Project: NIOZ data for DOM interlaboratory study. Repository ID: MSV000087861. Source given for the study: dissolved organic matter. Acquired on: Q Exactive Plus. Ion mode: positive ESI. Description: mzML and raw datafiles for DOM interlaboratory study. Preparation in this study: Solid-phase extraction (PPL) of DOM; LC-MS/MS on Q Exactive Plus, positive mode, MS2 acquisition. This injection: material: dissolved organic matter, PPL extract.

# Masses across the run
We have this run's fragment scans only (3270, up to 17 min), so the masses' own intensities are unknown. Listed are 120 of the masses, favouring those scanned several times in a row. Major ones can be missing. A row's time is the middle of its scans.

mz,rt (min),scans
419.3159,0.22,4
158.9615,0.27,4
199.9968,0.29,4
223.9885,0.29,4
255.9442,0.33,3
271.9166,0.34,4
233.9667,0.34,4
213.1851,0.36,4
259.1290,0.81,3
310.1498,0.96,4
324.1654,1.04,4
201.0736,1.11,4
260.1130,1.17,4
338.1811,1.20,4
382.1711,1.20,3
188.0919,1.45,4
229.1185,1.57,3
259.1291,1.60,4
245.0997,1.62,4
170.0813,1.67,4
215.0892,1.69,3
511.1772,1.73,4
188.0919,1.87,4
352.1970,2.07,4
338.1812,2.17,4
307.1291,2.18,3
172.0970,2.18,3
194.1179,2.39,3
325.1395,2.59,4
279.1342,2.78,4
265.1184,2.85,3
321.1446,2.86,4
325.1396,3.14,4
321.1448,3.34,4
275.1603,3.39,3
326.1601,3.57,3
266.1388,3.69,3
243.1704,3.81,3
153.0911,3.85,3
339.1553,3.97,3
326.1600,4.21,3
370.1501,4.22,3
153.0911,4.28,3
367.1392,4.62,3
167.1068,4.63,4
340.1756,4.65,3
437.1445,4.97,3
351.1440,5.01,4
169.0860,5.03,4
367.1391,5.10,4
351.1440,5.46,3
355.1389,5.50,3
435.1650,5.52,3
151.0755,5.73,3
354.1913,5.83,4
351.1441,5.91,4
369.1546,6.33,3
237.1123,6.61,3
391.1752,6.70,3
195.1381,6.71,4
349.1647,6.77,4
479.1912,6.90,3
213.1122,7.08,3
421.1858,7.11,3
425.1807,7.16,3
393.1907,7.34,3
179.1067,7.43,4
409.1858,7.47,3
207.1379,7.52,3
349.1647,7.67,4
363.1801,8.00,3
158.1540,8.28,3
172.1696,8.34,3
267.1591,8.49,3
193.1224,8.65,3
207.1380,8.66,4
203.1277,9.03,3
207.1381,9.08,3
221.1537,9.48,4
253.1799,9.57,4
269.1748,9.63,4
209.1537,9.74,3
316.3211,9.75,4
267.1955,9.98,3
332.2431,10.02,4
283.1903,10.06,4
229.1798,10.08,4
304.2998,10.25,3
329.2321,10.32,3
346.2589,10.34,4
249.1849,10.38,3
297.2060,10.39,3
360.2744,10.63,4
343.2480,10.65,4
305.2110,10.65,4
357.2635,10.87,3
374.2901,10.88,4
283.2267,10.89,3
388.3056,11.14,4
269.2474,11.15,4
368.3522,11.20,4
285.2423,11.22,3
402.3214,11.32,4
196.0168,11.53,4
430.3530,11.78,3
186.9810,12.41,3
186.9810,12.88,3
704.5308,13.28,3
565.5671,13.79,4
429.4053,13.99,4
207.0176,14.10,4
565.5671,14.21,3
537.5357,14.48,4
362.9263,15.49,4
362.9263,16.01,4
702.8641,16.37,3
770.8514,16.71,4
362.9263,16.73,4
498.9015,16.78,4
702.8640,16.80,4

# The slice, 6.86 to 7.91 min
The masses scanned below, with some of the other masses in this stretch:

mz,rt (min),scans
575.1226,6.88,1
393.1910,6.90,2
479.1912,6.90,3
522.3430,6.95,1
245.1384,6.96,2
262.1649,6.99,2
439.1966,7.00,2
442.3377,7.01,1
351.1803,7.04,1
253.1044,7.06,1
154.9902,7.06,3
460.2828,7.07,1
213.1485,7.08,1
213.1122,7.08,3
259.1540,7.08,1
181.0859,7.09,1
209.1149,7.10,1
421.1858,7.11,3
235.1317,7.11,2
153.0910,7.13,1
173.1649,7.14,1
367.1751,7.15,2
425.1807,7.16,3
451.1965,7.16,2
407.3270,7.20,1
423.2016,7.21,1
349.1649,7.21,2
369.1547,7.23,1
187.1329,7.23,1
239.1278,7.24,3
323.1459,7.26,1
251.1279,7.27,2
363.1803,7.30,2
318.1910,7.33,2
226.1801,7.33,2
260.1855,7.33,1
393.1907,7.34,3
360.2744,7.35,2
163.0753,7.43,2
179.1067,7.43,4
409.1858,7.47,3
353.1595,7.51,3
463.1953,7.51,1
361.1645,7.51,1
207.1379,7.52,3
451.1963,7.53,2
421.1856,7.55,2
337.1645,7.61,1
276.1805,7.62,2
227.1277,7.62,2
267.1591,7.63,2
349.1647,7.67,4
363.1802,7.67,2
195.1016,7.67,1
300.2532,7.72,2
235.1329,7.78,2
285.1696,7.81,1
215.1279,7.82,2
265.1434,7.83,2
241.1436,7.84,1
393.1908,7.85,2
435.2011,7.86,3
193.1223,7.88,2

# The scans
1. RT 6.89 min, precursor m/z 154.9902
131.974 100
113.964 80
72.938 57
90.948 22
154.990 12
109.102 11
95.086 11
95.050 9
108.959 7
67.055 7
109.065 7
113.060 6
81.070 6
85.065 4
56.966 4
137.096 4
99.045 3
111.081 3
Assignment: Reads as inorganic or metal-containing ion. Estimated probability 0.80.

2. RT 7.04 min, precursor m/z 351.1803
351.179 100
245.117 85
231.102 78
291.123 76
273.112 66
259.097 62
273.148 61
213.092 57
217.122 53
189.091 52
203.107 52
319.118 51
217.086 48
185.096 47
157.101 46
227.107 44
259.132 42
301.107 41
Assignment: C19H27O6+; most likely C19H26O6 as [M+H]+. No structure assigned. Estimated probability 0.84.
Peak formulas, by exact mass:
- 157.101 C12H13+
- 185.096 C13H13O+
- 189.091 C12H13O2+
- 203.107 C13H15O2+
- 217.086 C13H13O3+
- 217.122 C14H17O2+
- 231.102 C14H15O3+
- 273.112 C16H17O4+
- 291.123 C16H19O5+ loss of C3H8O
- 351.179 C19H27O6+ (precursor)

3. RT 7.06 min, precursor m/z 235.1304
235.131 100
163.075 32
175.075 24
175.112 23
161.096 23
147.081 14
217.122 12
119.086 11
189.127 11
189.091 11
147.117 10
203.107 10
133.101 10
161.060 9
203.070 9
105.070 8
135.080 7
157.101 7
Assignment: C12H20NaO3+; most likely C12H20O3 as [M+Na]+. No structure assigned. Another ion of the same compound would help confirm this. Estimated probability 0.76.
Peak formulas, by exact mass:
- 105.070 C8H9+
- 119.086 C9H11+
- 133.101 C10H13+
- 135.080 C9H11O+
- 147.081 C10H11O+
- 147.117 C11H15+
- 157.101 C12H13+
- 161.096 C11H13O+
- 175.112 C12H15O+
- 235.131 C12H20NaO3+ (precursor)

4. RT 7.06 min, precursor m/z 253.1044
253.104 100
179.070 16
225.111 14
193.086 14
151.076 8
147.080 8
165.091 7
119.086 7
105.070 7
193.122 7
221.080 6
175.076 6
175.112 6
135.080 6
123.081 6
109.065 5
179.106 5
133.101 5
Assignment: Best ion formula, uncertain: C11H18NaO5+. This spectrum alone may not be enough to confirm it. Estimated probability 0.74.
Peak formulas, by exact mass:
- 105.070 C8H9+
- 109.065 C7H9O+
- 119.086 C9H11+
- 123.081 C8H11O+
- 133.101 C10H13+
- 135.080 C9H11O+
- 147.080 C10H11O+
- 151.076 C9H11O2+
- 165.091 C10H13O2+
- 175.076 C11H11O2+
- 179.070 C10H11O3+
- 179.106 C11H15O2+
- 193.086 C11H13O3+
- 221.080 C10H14NaO4+ loss of CH4O
- 225.111 C10H18NaO4+ loss of CO
- 253.104 C11H18NaO5+ (precursor)

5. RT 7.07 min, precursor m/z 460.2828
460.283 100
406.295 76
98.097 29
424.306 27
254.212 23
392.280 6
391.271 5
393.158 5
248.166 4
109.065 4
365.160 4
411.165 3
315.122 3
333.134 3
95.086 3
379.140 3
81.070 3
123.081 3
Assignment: By mass alone: 109.065 C7H9O+, 98.097 C6H12N+. No confident formula. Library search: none.

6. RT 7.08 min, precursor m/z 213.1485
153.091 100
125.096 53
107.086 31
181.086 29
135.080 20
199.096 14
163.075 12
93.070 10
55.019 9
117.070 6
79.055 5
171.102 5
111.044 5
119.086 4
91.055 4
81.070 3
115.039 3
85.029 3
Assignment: C12H21O3+; most likely C12H20O3 as [M+H]+. No structure assigned. Estimated probability 0.81.
Peak formulas, by exact mass:
- 55.019 C3H3O+
- 79.055 C6H7+
- 93.070 C7H9+
- 107.086 C8H11+
- 111.044 C6H7O2+
- 117.070 C9H9+
- 119.086 C9H11+
- 125.096 C8H13O+ loss of C4H8O2
- 135.080 C9H11O+
- 153.091 C9H13O2+ loss of C3H8O
- 171.102 C9H15O3+ loss of C3H6

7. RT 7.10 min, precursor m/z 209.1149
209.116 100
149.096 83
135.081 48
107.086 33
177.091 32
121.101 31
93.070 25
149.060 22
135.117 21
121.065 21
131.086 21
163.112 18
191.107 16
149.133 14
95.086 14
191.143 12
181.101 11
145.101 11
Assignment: C10H18NaO3+; most likely C10H18O3 as [M+Na]+. No structure assigned. Estimated probability 0.74.
Peak formulas, by exact mass:
- 93.070 C7H9+
- 95.086 C7H11+
- 107.086 C8H11+
- 121.065 C8H9O+
- 121.101 C9H13+
- 131.086 C10H11+
- 135.081 C9H11O+
- 135.117 C10H15+
- 149.096 C10H13O+
- 209.116 C10H18NaO3+ (precursor)

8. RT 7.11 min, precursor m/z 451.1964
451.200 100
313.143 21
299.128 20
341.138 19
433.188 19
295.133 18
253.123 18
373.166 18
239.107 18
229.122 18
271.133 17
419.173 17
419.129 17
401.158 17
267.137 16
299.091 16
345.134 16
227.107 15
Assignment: C23H31O9+; most likely C23H30O9 as [M+H]+. No structure assigned. Estimated probability 0.72.
Peak formulas, by exact mass:
- 227.107 C15H15O2+
- 229.122 C15H17O2+
- 239.107 C16H15O2+
- 253.123 C17H17O2+
- 271.133 C17H19O3+
- 299.128 C18H19O4+
- 345.134 C19H21O6+
- 373.166 C21H25O6+ loss of C2H6O3
- 419.173 C22H27O8+ loss of CH4O
- 433.188 C23H29O8+ loss of H2O
- 451.200 C23H31O9+ (precursor)

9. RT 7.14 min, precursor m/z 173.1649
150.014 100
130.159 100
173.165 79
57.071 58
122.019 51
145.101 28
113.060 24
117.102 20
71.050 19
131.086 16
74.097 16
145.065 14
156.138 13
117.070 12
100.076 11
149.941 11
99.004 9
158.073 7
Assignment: C9H21N2O+; most likely C9H20N2O as [M+H]+. No structure assigned.

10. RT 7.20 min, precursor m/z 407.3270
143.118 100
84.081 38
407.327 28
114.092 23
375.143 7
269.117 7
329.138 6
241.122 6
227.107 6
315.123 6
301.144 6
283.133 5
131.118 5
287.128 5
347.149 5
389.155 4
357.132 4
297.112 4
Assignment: Best ion formula, uncertain: C24H43N2O3+. Estimated probability 0.82.
Peak formulas, by exact mass:
- 84.081 C5H10N+
- 114.092 C6H12NO+
- 131.118 C6H15N2O+
- 143.118 C7H15N2O+
- 407.327 C24H43N2O3+ (precursor)

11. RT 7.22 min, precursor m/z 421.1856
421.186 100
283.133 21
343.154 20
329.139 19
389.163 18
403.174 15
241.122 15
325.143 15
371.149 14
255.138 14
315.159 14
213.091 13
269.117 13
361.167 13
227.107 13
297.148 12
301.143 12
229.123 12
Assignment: C22H29O8+; most likely C22H28O8 as [M+H]+. No structure assigned. Estimated probability 0.85.
Peak formulas, by exact mass:
- 213.091 C14H13O2+
- 227.107 C15H15O2+
- 229.123 C15H17O2+
- 255.138 C17H19O2+
- 269.117 C17H17O3+
- 329.139 C19H21O5+ loss of C3H8O3
- 343.154 C20H23O5+ loss of C2H6O3
- 371.149 C21H23O6+
- 421.186 C22H29O8+ (precursor)

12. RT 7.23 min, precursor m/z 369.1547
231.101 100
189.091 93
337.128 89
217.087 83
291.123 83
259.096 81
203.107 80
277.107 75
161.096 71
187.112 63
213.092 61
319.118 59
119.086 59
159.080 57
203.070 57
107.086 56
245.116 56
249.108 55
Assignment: C18H25O8+; most likely C18H24O8 as [M+H]+. No structure assigned. Estimated probability 0.84.
Peak formulas, by exact mass:
- 107.086 C8H11+
- 119.086 C9H11+
- 159.080 C11H11O+
- 161.096 C11H13O+
- 187.112 C13H15O+
- 189.091 C12H13O2+
- 203.070 C12H11O3+
- 203.107 C13H15O2+
- 217.087 C13H13O3+
- 231.101 C14H15O3+
- 291.123 C16H19O5+ loss of C2H6O3
- 319.118 C17H19O6+

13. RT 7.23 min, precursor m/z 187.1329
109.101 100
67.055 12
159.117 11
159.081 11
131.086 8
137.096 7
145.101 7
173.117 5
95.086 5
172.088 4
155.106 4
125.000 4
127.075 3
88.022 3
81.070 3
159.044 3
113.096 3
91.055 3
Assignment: C10H19O3+; most likely C10H18O3 as [M+H]+. No structure assigned. Estimated probability 0.89.
Peak formulas, by exact mass:
- 67.055 C5H7+
- 95.086 C7H11+ loss of C3H8O3
- 109.101 C8H13+ loss of C2H6O3
- 137.096 C9H13O+
- 155.106 C9H15O2+ loss of CH4O
- 173.117 C9H17O3+ loss of CH2

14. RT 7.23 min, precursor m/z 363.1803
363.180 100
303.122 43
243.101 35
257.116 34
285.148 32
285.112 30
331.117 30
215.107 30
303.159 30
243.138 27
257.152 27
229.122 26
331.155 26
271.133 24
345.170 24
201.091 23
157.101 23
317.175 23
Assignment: C20H27O6+; most likely C20H26O6 as [M+H]+. No structure assigned. Estimated probability 0.83.
Peak formulas, by exact mass:
- 157.101 C12H13+
- 201.091 C13H13O2+
- 215.107 C14H15O2+
- 229.122 C15H17O2+
- 243.138 C16H19O2+
- 271.133 C17H19O3+ loss of C3H8O3
- 303.159 C18H23O4+ loss of C2H4O2
- 317.175 C19H25O4+ loss of CH2O2
- 331.155 C19H23O5+ loss of CH4O
- 345.170 C20H25O5+ loss of H2O
- 363.180 C20H27O6+ (precursor)

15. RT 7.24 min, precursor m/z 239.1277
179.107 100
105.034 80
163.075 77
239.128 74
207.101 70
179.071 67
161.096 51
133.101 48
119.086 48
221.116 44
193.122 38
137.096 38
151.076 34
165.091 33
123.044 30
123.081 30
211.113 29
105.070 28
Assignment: C13H19O4+; most likely C13H18O4 as [M+H]+. No structure assigned. Estimated probability 0.84.
Peak formulas, by exact mass:
- 105.034 C7H5O+
- 105.070 C8H9+
- 119.086 C9H11+
- 123.044 C7H7O2+
- 123.081 C8H11O+
- 133.101 C10H13+
- 137.096 C9H13O+
- 151.076 C9H11O2+ loss of C4H8O2
- 161.096 C11H13O+ loss of C2H6O3
- 163.075 C10H11O2+ loss of C3H8O2
- 165.091 C10H13O2+ loss of C3H6O2
- 179.071 C10H11O3+ loss of C3H8O
- 179.107 C11H15O2+ loss of C2H4O2
- 193.122 C12H17O2+ loss of CH2O2
- 207.101 C12H15O3+ loss of CH4O
- 239.128 C13H19O4+ (precursor)

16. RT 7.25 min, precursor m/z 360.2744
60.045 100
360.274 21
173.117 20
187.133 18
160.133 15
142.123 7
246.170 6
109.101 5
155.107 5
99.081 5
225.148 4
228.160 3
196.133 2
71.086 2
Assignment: C19H38NO5+; most likely C19H37NO5 as [M+H]+. No structure assigned. Estimated probability 0.86.
Peak formulas, by exact mass:
- 60.045 C2H6NO+
- 99.081 C6H11O+
- 109.101 C8H13+
- 142.123 C8H16NO+
- 155.107 C9H15O2+
- 160.133 C8H18NO2+
- 173.117 C9H17O3+
- 187.133 C10H19O3+
- 246.170 C12H24NO4+
- 360.274 C19H38NO5+ (precursor)

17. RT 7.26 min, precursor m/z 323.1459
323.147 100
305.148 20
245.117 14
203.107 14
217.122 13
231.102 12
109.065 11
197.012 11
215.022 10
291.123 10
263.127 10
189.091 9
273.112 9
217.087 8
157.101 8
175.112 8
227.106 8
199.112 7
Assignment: C15H24NaO6+; most likely C15H24O6 as [M+Na]+. No structure assigned. Another ion of the same compound would help confirm this. Estimated probability 0.87.
Peak formulas, by exact mass:
- 109.065 C7H9O+
- 157.101 C12H13+
- 175.112 C12H15O+
- 189.091 C12H13O2+
- 199.112 C14H15O+
- 203.107 C13H15O2+
- 217.087 C13H13O3+
- 217.122 C14H17O2+
- 227.106 C15H15O2+
- 231.102 C14H15O3+
- 263.127 C13H20NaO4+ loss of C2H4O2
- 323.147 C15H24NaO6+ (precursor)

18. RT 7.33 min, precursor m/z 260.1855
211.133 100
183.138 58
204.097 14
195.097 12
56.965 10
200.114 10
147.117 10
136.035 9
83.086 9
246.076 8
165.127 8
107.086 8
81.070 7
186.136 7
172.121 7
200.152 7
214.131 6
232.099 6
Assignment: C13H26NO4+; most likely C13H22O4 as [M+NH4]+. No structure assigned. This scan alone may not settle the call. Estimated probability 0.86.
Peak formulas, by exact mass:
- 81.070 C6H9+
- 83.086 C6H11+
- 107.086 C8H11+
- 147.117 C11H15+
- 165.127 C11H17O+
- 183.138 C11H19O2+ loss of C2H7NO2
- 211.133 C12H19O3+

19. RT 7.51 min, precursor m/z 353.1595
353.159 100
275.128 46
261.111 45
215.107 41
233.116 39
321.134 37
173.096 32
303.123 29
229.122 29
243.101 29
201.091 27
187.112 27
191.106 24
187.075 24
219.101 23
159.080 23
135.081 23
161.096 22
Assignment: C18H25O7+; most likely C18H24O7 as [M+H]+. No structure assigned. Estimated probability 0.86.
Peak formulas, by exact mass:
- 135.081 C9H11O+
- 159.080 C11H11O+
- 161.096 C11H13O+
- 173.096 C12H13O+
- 187.075 C12H11O2+
- 187.112 C13H15O+
- 201.091 C13H13O2+
- 215.107 C14H15O2+
- 229.122 C15H17O2+
- 321.134 C17H21O6+ loss of CH4O
- 353.159 C18H25O7+ (precursor)

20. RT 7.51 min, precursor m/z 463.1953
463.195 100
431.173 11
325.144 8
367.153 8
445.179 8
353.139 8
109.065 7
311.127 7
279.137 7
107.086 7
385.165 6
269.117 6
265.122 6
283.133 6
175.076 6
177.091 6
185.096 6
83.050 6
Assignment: Best ion formula, uncertain: C24H31O9+. This scan alone may not settle the call. Estimated probability 0.90.
Structure candidates for C24H30O9 [M+H]+, most likely first:
- COC(=O)C1CC(OC(C)=O)C(=O)C2C1(C)CCC1C(=O)OC(C(O)c3ccco3)CC12C, p=0.12
- none of these, p=0.88
Peak formulas, by exact mass:
- 83.050 C5H7O+
- 107.086 C8H11+
- 109.065 C7H9O+
- 175.076 C11H11O2+
- 177.091 C11H13O2+
- 185.096 C13H13O+
- 265.122 C18H17O2+
- 269.117 C17H17O3+
- 283.133 C18H19O3+
- 325.144 C20H21O4+
- 353.139 C21H21O5+
- 385.165 C22H25O6+ loss of C2H6O3
- 463.195 C24H31O9+ (precursor)

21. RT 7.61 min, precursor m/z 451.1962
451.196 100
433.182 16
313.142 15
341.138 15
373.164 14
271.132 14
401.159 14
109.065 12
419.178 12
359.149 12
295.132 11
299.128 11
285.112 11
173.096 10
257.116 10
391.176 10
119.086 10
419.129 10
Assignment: Composition C23H31O9+; not identified further.

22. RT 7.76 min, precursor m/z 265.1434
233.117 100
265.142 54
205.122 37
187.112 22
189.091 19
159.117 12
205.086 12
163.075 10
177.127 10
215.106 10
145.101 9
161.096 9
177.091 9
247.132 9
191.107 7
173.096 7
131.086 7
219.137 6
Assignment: Neutral losses: CH4O to 233.117, C2H4O2 to 205.122. By mass alone: 173.096 C12H13O+, 161.096 C11H13O+, 159.117 C12H15+, 145.101 C11H13+, 131.086 C10H11+. No confident formula. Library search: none.

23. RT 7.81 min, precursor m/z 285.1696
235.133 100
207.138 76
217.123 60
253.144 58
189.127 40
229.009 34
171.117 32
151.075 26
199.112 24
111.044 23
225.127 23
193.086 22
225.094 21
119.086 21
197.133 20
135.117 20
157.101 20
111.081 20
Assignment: A weak lead: FA 14:3;O3 methyl ester, C15H24O5, [M+H]+. Estimated probability 0.51.
Peak formulas, by exact mass:
- 111.044 C6H7O2+
- 111.081 C7H11O+
- 119.086 C9H11+
- 135.117 C10H15+
- 151.075 C9H11O2+
- 157.101 C12H13+
- 171.117 C13H15+
- 189.127 C13H17O+
- 199.112 C14H15O+
- 207.138 C13H19O2+ loss of C2H6O3
- 217.123 C14H17O2+
- 235.133 C14H19O3+
- 253.144 C14H21O4+ loss of CH4O

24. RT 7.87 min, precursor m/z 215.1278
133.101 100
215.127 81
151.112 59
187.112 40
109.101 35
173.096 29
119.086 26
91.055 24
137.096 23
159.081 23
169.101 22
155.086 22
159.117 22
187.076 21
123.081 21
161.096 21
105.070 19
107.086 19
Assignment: Composition C11H19O4+; not identified further. Estimated probability 0.98.
Peak formulas, by exact mass:
- 91.055 C7H7+
- 105.070 C8H9+
- 107.086 C8H11+
- 109.101 C8H13+
- 119.086 C9H11+
- 123.081 C8H11O+ loss of C3H8O3
- 133.101 C10H13+
- 137.096 C9H13O+ loss of C2H6O3
- 151.112 C10H15O+ loss of CH2O2 + H2O
- 161.096 C11H13O+ loss of 3 H2O
- 215.127 C11H19O4+ (precursor)

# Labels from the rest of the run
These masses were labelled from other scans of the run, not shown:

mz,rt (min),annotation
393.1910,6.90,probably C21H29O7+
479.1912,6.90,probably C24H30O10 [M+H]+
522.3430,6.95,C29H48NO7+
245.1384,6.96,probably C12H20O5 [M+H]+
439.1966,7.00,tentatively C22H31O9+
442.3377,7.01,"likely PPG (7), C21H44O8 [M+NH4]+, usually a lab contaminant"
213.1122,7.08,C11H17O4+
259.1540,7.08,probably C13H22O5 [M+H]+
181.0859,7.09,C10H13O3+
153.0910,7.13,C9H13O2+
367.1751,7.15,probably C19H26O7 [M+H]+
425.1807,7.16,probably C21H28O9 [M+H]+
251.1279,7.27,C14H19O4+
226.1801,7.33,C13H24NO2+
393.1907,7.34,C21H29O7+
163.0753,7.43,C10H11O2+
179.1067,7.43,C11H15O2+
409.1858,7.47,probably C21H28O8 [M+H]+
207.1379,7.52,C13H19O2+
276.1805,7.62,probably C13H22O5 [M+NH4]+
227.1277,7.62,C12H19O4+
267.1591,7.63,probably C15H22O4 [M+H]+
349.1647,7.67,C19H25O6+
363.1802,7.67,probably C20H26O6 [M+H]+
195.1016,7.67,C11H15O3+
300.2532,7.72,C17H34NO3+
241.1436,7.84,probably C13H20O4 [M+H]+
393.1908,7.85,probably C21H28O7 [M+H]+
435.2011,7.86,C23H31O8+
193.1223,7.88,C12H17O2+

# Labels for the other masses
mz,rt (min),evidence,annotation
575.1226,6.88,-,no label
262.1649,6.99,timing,probably [M+NH4]+ of the molecule that gives 245.1384 (C12H20O5)
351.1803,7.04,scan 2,probably C19H26O6 [M+H]+
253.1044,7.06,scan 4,tentatively C11H18NaO5+
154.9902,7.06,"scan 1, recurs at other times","probably an inorganic or metal-containing ion (perhaps background, or a peak's tail)"
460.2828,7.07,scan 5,no label
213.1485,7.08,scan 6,probably C12H20O3 [M+H]+
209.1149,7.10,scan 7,probably C10H18O3 [M+Na]+
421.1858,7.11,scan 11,probably C22H28O8 [M+H]+
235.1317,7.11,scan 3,probably C12H20O3 [M+Na]+
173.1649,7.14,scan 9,probably C9H20N2O [M+H]+
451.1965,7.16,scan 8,probably C23H30O9 [M+H]+
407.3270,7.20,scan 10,tentatively C24H43N2O3+
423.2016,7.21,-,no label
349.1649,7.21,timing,probably [M+H-H2O]+ of the molecule that gives 367.1751 (C19H26O7)
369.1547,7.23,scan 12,probably C18H24O8 [M+H]+
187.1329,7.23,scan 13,probably C10H18O3 [M+H]+
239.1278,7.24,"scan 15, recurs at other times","probably C13H18O4 [M+H]+ (perhaps background, or a peak's tail)"
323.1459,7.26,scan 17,probably C15H24O6 [M+Na]+
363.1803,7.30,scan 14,probably C20H26O6 [M+H]+
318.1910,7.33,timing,probably [M+NH4]+ of the molecule that gives 323.1459 (C15H24O6)
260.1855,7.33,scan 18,probably C13H22O4 [M+NH4]+
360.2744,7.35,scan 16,probably C19H37NO5 [M+H]+
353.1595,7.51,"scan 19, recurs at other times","probably C18H24O7 [M+H]+ (perhaps background, or a peak's tail)"
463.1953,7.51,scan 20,tentatively C24H31O9+
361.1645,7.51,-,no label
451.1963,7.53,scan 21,probably C23H31O9+
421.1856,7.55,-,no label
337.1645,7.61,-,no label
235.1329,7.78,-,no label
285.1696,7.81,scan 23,"tentatively FA 14:3;O3 methyl ester, C15H24O5 [M+H]+"
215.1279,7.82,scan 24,C11H19O4+
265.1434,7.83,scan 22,no label

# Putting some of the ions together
- At 6.96 min, 2 masses probably come from one molecule, C12H20O5: 245.1384 [M+H]+ and 262.1649 [M+NH4]+.
- At 7.15 min, 2 masses probably come from one molecule, C19H26O7: 367.1751 [M+H]+ and 349.1649 [M+H-H2O]+.
- At 7.26 min, 2 masses probably come from one molecule, C15H24O6: 323.1459 [M+Na]+ and 318.1910 [M+NH4]+.